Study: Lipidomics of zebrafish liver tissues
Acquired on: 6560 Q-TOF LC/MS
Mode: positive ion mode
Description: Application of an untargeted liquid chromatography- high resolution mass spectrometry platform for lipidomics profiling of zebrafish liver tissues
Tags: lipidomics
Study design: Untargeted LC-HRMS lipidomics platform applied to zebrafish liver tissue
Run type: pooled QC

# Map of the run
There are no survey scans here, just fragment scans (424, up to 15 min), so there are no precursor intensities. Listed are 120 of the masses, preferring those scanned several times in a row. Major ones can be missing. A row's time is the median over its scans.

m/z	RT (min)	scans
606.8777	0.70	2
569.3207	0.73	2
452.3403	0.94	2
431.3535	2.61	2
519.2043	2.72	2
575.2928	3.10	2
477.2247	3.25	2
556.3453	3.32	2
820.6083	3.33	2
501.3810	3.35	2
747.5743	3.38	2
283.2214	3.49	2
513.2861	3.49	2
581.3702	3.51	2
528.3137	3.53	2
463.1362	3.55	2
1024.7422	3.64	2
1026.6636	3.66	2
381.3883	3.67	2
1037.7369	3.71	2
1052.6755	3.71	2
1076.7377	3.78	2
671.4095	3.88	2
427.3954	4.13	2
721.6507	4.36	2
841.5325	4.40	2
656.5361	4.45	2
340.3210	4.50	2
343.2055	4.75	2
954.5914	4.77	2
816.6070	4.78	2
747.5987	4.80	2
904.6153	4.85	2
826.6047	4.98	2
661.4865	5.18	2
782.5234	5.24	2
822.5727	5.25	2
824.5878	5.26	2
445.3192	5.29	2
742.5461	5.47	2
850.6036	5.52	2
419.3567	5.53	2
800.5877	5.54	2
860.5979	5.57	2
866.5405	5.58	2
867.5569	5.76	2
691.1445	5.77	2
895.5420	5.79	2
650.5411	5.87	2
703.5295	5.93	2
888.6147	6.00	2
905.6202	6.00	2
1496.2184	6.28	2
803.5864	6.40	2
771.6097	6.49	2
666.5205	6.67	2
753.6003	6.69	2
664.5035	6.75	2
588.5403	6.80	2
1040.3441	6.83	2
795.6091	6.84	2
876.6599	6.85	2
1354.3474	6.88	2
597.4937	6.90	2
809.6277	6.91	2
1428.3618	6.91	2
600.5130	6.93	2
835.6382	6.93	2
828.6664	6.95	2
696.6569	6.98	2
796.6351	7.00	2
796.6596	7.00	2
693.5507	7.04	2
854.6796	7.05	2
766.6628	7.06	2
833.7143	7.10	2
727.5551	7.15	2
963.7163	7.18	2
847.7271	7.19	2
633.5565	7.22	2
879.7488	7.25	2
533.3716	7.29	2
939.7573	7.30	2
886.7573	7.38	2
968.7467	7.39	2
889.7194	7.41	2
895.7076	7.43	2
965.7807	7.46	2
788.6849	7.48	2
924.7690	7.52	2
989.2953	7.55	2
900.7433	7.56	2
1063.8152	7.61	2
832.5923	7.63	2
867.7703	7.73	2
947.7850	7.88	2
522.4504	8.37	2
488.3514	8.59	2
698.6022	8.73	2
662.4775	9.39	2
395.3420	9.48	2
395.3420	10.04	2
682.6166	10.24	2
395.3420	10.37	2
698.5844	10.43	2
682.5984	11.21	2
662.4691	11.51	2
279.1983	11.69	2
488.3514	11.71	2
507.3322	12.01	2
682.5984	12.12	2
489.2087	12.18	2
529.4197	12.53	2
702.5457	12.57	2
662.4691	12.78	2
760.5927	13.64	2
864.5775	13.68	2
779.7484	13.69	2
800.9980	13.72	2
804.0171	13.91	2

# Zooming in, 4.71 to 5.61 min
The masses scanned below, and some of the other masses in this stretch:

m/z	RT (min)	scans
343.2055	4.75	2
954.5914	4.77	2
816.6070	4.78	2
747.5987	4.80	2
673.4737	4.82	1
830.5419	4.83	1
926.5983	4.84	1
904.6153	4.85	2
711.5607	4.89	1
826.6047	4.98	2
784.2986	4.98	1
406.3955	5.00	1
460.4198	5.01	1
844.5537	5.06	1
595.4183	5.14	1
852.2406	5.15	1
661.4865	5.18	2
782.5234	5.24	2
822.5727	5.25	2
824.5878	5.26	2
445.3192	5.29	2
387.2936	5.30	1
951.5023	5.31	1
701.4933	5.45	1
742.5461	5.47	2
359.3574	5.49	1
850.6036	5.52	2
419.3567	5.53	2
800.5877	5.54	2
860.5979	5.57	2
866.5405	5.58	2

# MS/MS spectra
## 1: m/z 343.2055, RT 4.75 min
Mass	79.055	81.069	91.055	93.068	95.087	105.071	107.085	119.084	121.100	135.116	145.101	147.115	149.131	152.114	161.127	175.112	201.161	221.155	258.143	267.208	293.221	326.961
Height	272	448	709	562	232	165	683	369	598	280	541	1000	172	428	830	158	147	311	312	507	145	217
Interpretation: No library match. Formula: undetermined. By mass alone: 145.101 C11H13+, 135.116 C10H15+, 107.085 C8H11+, 81.069 C6H9+, 79.055 C6H7+.

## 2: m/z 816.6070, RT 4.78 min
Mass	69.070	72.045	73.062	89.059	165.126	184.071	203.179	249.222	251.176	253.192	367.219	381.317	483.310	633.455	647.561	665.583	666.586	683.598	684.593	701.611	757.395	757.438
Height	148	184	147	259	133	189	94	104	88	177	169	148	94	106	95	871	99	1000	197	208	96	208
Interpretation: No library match. Formula: undetermined. By mass alone: 89.059 C4H9O2+, 72.045 C3H6NO+, 69.070 C5H9+.

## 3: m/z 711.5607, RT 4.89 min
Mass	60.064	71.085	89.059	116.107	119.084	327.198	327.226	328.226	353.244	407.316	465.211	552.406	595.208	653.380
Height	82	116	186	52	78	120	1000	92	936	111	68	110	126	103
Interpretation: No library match. Formula: undetermined. By mass alone: 89.059 C4H9O2+, 71.085 C5H11+.

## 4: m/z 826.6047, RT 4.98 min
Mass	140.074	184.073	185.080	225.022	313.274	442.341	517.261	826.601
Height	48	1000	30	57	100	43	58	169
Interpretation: C46H85NO9P+; most likely C46H84NO9P as [M+H]+. No structure assigned. Estimated probability 0.71.
Assigned peaks: m/z 184.073 C5H15NO4P+; m/z 313.274 C19H37O3+; m/z 826.601 C46H85NO9P+ (precursor)

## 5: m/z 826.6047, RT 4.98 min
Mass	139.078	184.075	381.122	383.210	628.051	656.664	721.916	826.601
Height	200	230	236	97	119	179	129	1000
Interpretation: Ion formula probably C46H85NO9P+.

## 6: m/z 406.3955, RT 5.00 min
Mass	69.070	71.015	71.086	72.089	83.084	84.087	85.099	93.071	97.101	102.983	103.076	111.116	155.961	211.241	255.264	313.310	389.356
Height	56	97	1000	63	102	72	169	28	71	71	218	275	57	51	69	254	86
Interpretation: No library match. Formula: undetermined. By mass alone: 111.116 C8H15+, 103.076 C5H11O2+, 97.101 C7H13+, 83.084 C6H11+, 71.086 C5H11+, 69.070 C5H9+.

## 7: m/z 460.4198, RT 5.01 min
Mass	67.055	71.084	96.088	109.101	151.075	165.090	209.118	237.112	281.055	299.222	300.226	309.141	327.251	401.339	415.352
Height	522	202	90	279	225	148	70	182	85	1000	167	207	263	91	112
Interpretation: Ion formula probably C30H54NO2+. A better scan would help confirm this. Much of the strong signal is not assigned to this ion.

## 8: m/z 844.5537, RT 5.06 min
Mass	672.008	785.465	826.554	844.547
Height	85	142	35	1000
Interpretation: Ion formula probably C46H80NNaO9P+. This ion alone may not settle the call.

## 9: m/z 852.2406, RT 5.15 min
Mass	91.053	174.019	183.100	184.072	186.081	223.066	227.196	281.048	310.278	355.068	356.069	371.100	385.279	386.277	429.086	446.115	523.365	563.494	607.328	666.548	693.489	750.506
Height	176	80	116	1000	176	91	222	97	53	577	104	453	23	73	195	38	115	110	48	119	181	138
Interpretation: Reads as siloxane background ion. A better scan would help confirm this. Estimated probability 0.93.

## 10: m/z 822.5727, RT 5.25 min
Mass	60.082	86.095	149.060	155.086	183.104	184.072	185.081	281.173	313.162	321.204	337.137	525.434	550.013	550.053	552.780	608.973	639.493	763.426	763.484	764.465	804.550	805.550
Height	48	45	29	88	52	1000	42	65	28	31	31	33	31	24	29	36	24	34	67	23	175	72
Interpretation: Likely the lipid PC 38:6;O (C46H80NO9P, [M+H]+). Estimated probability 0.85.
Assigned peaks: m/z 60.082 C3H10N+; m/z 155.086 C12H11+; m/z 184.072 C5H15NO4P+; m/z 185.081 C9H13O4+; m/z 281.173 C16H25O4+; m/z 804.550 C46H79NO8P+

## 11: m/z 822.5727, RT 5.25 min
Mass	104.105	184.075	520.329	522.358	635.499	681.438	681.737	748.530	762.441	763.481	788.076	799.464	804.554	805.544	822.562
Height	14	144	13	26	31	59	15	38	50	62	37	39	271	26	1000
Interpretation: Likely the lipid PC 38:6;O (C46H80NO9P, [M+H]+). Estimated probability 0.76.
Assigned peaks: m/z 184.075 C12H10NO+; m/z 522.358 C26H53NO7P+; m/z 681.438 C37H64NO8P+•; m/z 748.530 C43H75NO7P+; m/z 804.554 C46H79NO8P+; m/z 822.562 C46H81NO9P+ (precursor)

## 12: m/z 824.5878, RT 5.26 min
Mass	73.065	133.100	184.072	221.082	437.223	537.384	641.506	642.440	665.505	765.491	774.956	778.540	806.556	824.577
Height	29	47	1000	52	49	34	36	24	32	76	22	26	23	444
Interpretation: Ion formula probably C46H83NO9P+. Estimated probability 0.77.
Assigned peaks: m/z 133.100 C10H13+; m/z 437.223 C27H34O3P+; m/z 824.577 C46H83NO9P+ (precursor)

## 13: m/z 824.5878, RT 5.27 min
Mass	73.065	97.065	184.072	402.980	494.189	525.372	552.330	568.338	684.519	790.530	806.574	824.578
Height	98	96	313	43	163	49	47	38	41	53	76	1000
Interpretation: Likely the lipid PC 38:5;O (C46H82NO9P, [M+H]+). Estimated probability 0.71.
Assigned peaks: m/z 73.065 C4H9O+; m/z 97.065 C6H9O+; m/z 184.072 C5H15NO4P+; m/z 525.372 C30H54O5P+; m/z 552.330 C26H51NO9P+; m/z 568.338 C30H51NO7P+; m/z 806.574 C46H81NO8P+; m/z 824.578 C46H83NO9P+ (precursor)

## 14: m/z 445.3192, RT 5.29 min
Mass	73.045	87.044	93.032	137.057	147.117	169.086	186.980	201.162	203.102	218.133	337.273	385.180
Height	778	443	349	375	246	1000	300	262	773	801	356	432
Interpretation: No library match. Formula: undetermined. By mass alone: 147.117 C11H15+, 87.044 C4H7O2+.

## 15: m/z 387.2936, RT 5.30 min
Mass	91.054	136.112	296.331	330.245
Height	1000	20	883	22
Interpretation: Ion formula probably C25H39O3+. A better scan would help confirm this. Estimated probability 0.73.
Assigned peaks: m/z 91.054 C7H7+

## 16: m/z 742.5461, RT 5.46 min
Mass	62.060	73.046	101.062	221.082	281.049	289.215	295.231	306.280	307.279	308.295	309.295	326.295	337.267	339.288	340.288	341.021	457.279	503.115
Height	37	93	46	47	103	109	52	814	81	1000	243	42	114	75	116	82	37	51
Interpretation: C41H77NO8P+; most likely C41H76NO8P as [M+H]+. No structure assigned. Estimated probability 0.70. Class: Glycerophospholipids. A better scan would help confirm this.
Candidates for C41H76NO8P [M+H]+, with the chance of each: 0.26 CCCCCC=CCC=CCCCCCCCC(=O)OCC(O)COP(=O)(O)OCCNC(=O)CCCCCCCCCC=CCCCCCC; 0.74 none of these
Assigned peaks: m/z 221.082 C12H13O4+; m/z 289.215 C19H29O2+; m/z 306.280 C20H36NO+; m/z 308.295 C20H38NO+; m/z 339.288 C21H39O3+

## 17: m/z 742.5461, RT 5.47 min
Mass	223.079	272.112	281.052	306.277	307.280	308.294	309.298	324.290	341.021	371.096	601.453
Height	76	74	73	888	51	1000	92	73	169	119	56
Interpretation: C41H77NO8P+; most likely C41H76NO8P as [M+H]+. No structure assigned. Estimated probability 0.70. Class: Glycerophospholipids. A better scan would help confirm this.
Candidates for C41H76NO8P [M+H]+, with the chance of each: 0.26 CCCCCC=CCC=CCCCCCCCC(=O)OCC(O)COP(=O)(O)OCCNC(=O)CCCCCCCCCC=CCCCCCC; 0.74 none of these
Assigned peaks: m/z 306.277 C20H36NO+; m/z 308.294 C20H38NO+; m/z 324.290 C20H38NO2+

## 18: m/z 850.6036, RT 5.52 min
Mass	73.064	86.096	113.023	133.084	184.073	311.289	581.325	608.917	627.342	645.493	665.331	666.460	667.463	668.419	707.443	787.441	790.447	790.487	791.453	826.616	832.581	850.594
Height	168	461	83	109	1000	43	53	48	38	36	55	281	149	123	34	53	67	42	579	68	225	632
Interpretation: Ion formula probably C48H85NO9P+. Estimated probability 0.75.
Assigned peaks: m/z 73.064 C4H9O+; m/z 86.096 C5H12N+; m/z 113.023 C5H5O3+; m/z 184.073 C5H15NO4P+; m/z 581.325 C31H50O8P+; m/z 832.581 C48H83NO8P+; m/z 850.594 C48H85NO9P+ (precursor)

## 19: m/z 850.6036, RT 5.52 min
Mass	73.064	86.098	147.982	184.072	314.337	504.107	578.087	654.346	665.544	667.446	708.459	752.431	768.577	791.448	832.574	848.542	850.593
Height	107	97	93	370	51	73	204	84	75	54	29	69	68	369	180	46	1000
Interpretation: Ion formula probably C48H85NO9P+.

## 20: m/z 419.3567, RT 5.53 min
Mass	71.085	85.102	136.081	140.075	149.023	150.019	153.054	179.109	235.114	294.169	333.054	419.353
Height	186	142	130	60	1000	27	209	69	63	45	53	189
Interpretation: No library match. Formula: undetermined. By mass alone: 85.102 C6H13+, 71.085 C5H11+.

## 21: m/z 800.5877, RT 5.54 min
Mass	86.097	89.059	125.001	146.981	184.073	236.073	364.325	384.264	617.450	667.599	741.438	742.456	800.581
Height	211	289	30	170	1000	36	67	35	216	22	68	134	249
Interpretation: C44H83NO9P+; most likely C44H82NO9P as [M+H]+. No structure assigned. Estimated probability 0.72. Class: Glycerophospholipids.
Assigned peaks: m/z 86.097 C5H12N+; m/z 184.073 C5H15NO4P+; m/z 617.450 C34H66O7P+; m/z 800.581 C44H83NO9P+ (precursor)

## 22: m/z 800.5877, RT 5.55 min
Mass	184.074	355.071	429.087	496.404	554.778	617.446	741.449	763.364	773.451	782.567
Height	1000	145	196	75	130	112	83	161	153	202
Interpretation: Tentatively the lipid PC 36:3;O (C44H82NO9P, [M+H]+). Estimated probability 0.69.
Assigned peaks: m/z 184.074 C5H15NO4P+; m/z 782.567 C44H81NO8P+

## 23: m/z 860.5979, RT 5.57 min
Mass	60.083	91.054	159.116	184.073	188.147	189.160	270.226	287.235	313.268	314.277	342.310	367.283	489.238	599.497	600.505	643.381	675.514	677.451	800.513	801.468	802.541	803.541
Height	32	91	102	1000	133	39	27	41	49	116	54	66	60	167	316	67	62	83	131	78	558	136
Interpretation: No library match. Formula: undetermined. By mass alone: 159.116 C12H15+, 91.054 C7H7+.

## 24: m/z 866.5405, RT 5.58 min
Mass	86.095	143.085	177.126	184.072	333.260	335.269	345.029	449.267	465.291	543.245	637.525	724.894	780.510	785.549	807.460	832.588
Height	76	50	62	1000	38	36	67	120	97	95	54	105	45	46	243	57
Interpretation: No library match. Formula: undetermined. Precursor loses C3H9N to 807.460. By mass alone: 143.085 C11H11+, 86.095 C5H12N+.

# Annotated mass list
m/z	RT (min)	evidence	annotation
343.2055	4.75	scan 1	unknown
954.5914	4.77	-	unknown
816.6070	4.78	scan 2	unknown
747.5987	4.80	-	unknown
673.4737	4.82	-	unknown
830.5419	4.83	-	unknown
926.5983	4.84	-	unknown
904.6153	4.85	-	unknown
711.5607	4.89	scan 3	unknown
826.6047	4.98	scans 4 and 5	probably C46H84NO9P [M+H]+
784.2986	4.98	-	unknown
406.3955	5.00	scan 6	unknown
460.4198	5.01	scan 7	tentatively C30H54NO2+ (the spectrum may be mixed)
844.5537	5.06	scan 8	tentatively C46H80NNaO9P+
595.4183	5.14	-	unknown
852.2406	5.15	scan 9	probably a siloxane background ion
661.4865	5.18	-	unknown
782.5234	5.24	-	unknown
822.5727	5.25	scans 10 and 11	likely PC 38:6;O, C46H80NO9P [M+H]+
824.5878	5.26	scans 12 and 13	likely PC 38:5;O, C46H82NO9P [M+H]+
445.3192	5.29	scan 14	unknown
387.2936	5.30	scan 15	tentatively C25H39O3+
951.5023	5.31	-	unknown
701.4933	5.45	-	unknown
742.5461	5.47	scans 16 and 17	probably C41H76NO8P [M+H]+
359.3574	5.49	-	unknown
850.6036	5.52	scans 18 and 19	tentatively C48H85NO9P+
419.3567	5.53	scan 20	unknown
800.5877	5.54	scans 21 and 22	tentatively PC 36:3;O, C44H82NO9P [M+H]+
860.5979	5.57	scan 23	unknown
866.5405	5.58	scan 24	unknown